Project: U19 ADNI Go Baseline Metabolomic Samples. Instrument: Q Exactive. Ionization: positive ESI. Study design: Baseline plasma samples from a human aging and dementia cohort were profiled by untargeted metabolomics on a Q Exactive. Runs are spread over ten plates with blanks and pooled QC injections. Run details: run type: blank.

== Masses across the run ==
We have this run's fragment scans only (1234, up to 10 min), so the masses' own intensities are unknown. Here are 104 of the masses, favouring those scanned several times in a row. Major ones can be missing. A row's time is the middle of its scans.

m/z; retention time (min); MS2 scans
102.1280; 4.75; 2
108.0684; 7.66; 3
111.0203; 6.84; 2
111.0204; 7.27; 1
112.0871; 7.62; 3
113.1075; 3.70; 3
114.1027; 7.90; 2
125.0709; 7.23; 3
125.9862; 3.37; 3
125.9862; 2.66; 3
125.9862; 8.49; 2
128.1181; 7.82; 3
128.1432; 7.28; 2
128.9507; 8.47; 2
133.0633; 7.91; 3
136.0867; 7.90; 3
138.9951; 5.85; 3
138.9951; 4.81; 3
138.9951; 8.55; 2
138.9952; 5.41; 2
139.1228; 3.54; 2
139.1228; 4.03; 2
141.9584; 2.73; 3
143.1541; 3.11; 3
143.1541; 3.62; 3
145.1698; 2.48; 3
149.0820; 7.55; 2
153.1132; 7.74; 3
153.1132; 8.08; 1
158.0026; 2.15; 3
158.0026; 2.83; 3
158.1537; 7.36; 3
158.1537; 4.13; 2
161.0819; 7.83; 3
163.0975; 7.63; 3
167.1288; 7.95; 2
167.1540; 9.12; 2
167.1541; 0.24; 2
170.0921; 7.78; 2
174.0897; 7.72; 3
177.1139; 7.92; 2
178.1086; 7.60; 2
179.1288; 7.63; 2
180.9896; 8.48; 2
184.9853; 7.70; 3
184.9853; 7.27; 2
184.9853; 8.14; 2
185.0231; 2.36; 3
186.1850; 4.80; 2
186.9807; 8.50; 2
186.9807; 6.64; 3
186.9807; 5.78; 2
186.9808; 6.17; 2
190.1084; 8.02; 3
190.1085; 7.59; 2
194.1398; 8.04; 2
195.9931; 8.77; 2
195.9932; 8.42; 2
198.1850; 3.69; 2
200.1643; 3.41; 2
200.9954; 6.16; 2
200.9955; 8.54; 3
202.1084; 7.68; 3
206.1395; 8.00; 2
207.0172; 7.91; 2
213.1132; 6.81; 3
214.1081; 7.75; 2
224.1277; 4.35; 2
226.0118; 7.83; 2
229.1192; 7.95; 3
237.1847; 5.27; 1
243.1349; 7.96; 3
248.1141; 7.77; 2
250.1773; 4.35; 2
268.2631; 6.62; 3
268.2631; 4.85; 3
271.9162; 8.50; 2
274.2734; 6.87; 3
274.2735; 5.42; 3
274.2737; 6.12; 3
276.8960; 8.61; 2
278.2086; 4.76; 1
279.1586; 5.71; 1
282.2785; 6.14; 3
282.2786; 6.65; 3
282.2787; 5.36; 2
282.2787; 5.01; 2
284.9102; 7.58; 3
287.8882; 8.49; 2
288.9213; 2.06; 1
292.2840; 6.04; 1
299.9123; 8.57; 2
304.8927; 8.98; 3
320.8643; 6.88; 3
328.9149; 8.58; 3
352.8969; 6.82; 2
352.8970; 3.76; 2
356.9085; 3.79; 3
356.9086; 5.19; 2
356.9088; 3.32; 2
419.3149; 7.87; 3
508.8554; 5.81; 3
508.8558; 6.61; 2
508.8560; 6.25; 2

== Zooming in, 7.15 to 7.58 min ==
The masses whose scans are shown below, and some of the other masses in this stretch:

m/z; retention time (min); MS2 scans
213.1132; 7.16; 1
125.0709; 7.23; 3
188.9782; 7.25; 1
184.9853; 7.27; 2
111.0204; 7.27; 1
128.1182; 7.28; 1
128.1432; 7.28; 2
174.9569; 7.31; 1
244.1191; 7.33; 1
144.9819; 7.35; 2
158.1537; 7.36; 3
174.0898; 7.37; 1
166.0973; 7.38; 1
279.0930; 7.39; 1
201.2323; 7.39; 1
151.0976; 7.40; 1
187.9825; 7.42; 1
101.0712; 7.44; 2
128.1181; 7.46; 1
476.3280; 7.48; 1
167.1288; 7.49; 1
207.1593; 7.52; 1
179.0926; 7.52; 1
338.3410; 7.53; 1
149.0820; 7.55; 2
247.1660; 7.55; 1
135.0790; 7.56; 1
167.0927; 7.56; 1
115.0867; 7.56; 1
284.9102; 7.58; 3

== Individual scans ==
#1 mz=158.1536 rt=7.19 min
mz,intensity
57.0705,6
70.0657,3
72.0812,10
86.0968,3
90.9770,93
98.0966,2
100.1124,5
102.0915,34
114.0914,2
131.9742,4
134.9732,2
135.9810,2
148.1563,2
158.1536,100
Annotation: Ion C9H20NO+, likely [M+H]+ of C9H19NO; structure open.

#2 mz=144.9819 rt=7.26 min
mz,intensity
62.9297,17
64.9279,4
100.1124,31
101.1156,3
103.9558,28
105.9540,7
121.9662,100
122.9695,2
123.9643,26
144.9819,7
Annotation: Likely inorganic or metal-containing ion.

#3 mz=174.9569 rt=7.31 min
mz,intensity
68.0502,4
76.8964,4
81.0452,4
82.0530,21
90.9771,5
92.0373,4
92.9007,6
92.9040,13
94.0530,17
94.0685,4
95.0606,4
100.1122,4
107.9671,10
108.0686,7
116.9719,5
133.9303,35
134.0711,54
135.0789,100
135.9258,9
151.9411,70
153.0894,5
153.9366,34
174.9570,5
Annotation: Likely inorganic or metal-containing ion. A better scan would help confirm this.

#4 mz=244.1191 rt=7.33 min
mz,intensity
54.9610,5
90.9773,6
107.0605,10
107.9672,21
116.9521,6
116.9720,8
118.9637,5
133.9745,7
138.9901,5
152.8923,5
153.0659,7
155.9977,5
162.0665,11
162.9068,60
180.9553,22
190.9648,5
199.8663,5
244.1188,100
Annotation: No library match. Formula: undetermined. Fragments with one fitting formula: 107.0605 C6H7N2+.

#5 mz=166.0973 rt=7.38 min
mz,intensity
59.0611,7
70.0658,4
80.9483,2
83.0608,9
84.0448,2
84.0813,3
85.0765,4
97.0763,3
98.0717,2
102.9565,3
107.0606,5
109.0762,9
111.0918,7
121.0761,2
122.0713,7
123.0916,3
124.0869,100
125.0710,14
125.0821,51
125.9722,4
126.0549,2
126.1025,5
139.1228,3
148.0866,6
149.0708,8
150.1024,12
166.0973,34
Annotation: Ion C8H12N3O+, likely [M+H]+ of C8H11N3O; structure open.
Candidates for C8H11N3O [M+H]+, with the chance of each: N-(2,5-dimethylpyrimidin-4-yl)acetamide, CC(=O)Nc1nc(C)ncc1C (in silico) (0.09); CC(=O)Nc1cnc(C)nc1C (in silico) (0.04); CC(=O)Nc1nc(C)cnc1C (in silico) (0.04); something else (0.83)
Assigned peaks: m/z 59.0611 C2H7N2+ (C6H5NO lost); m/z 83.0608 C4H7N2+ (C4H5NO lost); m/z 107.0606 C6H7N2+ (C2H5NO lost); m/z 109.0762 C6H9N2+ (C2H3NO lost); m/z 111.0918 C6H11N2+ (C2HNO lost); m/z 122.0713 C6H8N3+ (C2H4O lost); m/z 124.0869 C6H10N3+ (C2H2O lost); m/z 125.0710 C6H9N2O+ (C2H3N lost); m/z 148.0866 C8H10N3+ (H2O lost); m/z 149.0708 C8H9N2O+ (NH3 lost); m/z 166.0973 C8H12N3O+ precursor

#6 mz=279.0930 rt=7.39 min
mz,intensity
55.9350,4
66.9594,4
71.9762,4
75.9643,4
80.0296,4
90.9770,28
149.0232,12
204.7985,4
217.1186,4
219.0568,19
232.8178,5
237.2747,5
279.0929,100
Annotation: The ion is C18H16OP+.

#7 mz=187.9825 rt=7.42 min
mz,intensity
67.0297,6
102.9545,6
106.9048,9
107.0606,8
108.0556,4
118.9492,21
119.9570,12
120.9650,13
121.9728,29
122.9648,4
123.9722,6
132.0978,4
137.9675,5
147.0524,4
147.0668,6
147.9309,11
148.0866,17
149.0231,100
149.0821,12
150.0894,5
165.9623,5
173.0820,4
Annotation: Likely inorganic or metal-containing ion. A better scan would help confirm this.

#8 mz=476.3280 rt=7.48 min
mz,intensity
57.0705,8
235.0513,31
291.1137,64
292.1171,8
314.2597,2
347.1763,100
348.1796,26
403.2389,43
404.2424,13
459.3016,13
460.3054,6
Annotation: [M+NH4]+ of C28H43O3P; best candidate, uncertain: bis(2,4-ditert-butylphenyl) hydrogen phosphite, CC(C)(C)c1ccc(OP(O)Oc2ccc(C(C)(C)C)cc2C(C)(C)C)c(C(C)(C)C)c1.
Candidates for C28H43O3P [M+NH4]+, with the chance of each: bis(2,4-ditert-butylphenyl) hydrogen phosphite, CC(C)(C)c1ccc(OP(O)Oc2ccc(C(C)(C)C)cc2C(C)(C)C)c(C(C)(C)C)c1 (0.59); something else (0.41)
Assigned peaks: m/z 57.0705 C4H9+; m/z 235.0513 C12H12O3P+; m/z 291.1137 C16H20O3P+ (C12H27N lost); m/z 347.1763 C20H28O3P+ (C8H19N lost); m/z 403.2389 C24H36O3P+ (C4H11N lost); m/z 459.3016 C28H44O3P+ (NH3 lost)

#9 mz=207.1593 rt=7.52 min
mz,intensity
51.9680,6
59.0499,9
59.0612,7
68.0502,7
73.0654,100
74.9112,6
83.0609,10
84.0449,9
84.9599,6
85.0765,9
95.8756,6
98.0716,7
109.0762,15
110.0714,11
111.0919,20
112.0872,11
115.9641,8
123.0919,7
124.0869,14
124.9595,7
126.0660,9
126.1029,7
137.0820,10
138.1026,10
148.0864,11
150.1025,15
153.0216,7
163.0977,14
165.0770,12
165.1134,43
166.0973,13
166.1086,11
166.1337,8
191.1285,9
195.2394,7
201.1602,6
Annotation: Best ion formula, uncertain: C10H23O4+. A better scan would help confirm this.

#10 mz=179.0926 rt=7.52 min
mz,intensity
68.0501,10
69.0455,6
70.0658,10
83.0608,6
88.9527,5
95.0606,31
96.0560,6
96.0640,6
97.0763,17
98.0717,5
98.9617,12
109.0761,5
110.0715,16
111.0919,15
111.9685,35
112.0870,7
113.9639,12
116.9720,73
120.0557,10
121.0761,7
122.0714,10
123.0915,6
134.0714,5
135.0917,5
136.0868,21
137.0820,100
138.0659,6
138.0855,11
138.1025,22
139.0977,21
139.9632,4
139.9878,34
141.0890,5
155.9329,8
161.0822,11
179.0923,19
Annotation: Ion C8H11N4O+, likely [M+H]+ of C8H10N4O; structure open. A better scan would help confirm this.
Assigned peaks: m/z 68.0501 C4H6N+ (C4H5N3O lost); m/z 69.0455 C3H5N2+ (C5H6N2O lost); m/z 70.0658 C4H8N+ (C4H3N3O lost); m/z 83.0608 C4H7N2+ (C4H4N2O lost); m/z 95.0606 C5H7N2+ (C3H4N2O lost); m/z 96.0560 C4H6N3+ (C4H5NO lost); m/z 97.0763 C5H9N2+ (C3H2N2O lost); m/z 98.0717 C4H8N3+ (C4H3NO lost); m/z 109.0761 C6H9N2+ (C2H2N2O lost); m/z 110.0715 C5H8N3+ (C3H3NO lost); m/z 111.0919 C6H11N2+ (C2N2O lost); m/z 112.0870 C5H10N3+ (C3HNO lost); m/z 120.0557 C6H6N3+ (C2H5NO lost); m/z 121.0761 C7H9N2+ (CH2N2O lost); m/z 122.0714 C6H8N3+ (C2H3NO lost); m/z 123.0915 C7H11N2+ (CN2O lost); m/z 134.0714 C7H8N3+ (CH3NO lost); m/z 136.0868 C7H10N3+ (HNCO lost); m/z 137.0820 C6H9N4+ (C2H2O lost); m/z 138.0659 C6H8N3O+ (C2H3N lost); m/z 161.0822 C8H9N4+ (H2O lost); m/z 179.0923 C8H11N4O+ precursor

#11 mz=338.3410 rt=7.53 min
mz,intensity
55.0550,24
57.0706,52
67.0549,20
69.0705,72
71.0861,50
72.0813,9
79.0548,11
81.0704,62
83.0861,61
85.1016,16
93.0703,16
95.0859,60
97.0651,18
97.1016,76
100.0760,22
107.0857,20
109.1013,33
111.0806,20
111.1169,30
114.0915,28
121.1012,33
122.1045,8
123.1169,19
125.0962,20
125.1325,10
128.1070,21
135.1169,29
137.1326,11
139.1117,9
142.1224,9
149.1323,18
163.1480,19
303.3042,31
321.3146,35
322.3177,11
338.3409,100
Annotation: Tentatively the lipid FA 22:1 amide (C22H43NO, [M+H]+).
Assigned peaks: m/z 55.0550 C4H7+; m/z 57.0706 C4H9+; m/z 67.0549 C5H7+; m/z 69.0705 C5H9+; m/z 71.0861 C5H11+; m/z 72.0813 C4H10N+; m/z 79.0548 C6H7+; m/z 81.0704 C6H9+; m/z 83.0861 C6H11+; m/z 85.1016 C6H13+; m/z 93.0703 C7H9+; m/z 95.0859 C7H11+; m/z 97.0651 C6H9O+; m/z 97.1016 C7H13+; m/z 100.0760 C5H10NO+; m/z 107.0857 C8H11+; m/z 109.1013 C8H13+; m/z 111.0806 C7H11O+; m/z 111.1169 C8H15+; m/z 114.0915 C6H12NO+; m/z 121.1012 C9H13+; m/z 123.1169 C9H15+; m/z 125.0962 C8H13O+; m/z 125.1325 C9H17+; m/z 128.1070 C7H14NO+; m/z 135.1169 C10H15+; m/z 137.1326 C10H17+; m/z 139.1117 C9H15O+ (C13H29N lost); m/z 142.1224 C8H16NO+ (C14H28 lost); m/z 149.1323 C11H17+; m/z 163.1480 C12H19+; m/z 303.3042 C22H39+ (H2O + NH3 lost); m/z 321.3146 C22H41O+ (NH3 lost); m/z 338.3409 C22H44NO+ precursor

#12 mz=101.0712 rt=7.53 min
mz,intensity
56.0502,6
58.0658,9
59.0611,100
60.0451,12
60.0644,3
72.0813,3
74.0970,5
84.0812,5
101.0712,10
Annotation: Ion C4H9N2O+, likely [M+H]+ of C4H8N2O; structure open.
Assigned peaks: m/z 56.0502 C3H6N+ (CH3NO lost); m/z 58.0658 C3H8N+ (HNCO lost); m/z 59.0611 C2H7N2+ (C2H2O lost); m/z 60.0451 C2H6NO+ (C2H3N lost); m/z 101.0712 C4H9N2O+ precursor

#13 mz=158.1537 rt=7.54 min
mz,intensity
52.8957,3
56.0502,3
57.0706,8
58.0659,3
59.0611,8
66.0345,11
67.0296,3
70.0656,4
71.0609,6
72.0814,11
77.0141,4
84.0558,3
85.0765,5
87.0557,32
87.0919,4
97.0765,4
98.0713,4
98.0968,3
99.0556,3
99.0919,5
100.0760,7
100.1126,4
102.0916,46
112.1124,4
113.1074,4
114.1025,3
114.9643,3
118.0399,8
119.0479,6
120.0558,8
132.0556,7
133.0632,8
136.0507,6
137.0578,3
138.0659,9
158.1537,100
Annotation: Ion C9H20NO+, likely [M+H]+ of C9H19NO; structure open.

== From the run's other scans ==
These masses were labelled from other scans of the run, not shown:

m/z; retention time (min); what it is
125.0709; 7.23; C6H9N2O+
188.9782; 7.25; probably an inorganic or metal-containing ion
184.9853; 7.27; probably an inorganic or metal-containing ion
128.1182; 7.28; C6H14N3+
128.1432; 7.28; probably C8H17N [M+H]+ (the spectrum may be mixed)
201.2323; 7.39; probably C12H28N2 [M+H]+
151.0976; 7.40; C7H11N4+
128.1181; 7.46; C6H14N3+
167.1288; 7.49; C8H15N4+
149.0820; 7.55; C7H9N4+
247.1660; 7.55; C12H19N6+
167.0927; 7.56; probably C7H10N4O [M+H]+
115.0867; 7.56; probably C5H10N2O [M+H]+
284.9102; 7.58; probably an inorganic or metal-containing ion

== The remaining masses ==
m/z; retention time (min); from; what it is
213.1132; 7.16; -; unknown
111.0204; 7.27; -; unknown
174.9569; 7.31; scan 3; probably an inorganic or metal-containing ion
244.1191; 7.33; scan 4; unknown
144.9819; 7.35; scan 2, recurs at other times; probably an inorganic or metal-containing ion (perhaps background, or a peak's tail)
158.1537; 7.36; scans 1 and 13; probably C9H19NO [M+H]+
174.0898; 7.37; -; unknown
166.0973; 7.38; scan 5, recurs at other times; probably C8H11N3O [M+H]+ (perhaps background, or a peak's tail)
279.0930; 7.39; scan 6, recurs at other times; probably C18H16OP+ (perhaps background, or a peak's tail)
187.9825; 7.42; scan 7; probably an inorganic or metal-containing ion
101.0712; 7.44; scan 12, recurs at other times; probably C4H8N2O [M+H]+ (perhaps background, or a peak's tail)
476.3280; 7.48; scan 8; tentatively bis(2,4-ditert-butylphenyl) hydrogen phosphite, C28H43O3P [M+NH4]+, usually a lab contaminant
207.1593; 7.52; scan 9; tentatively C10H23O4+
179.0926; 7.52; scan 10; probably C8H10N4O [M+H]+
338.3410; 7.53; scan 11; tentatively FA 22:1 amide, C22H43NO [M+H]+, usually a lab contaminant
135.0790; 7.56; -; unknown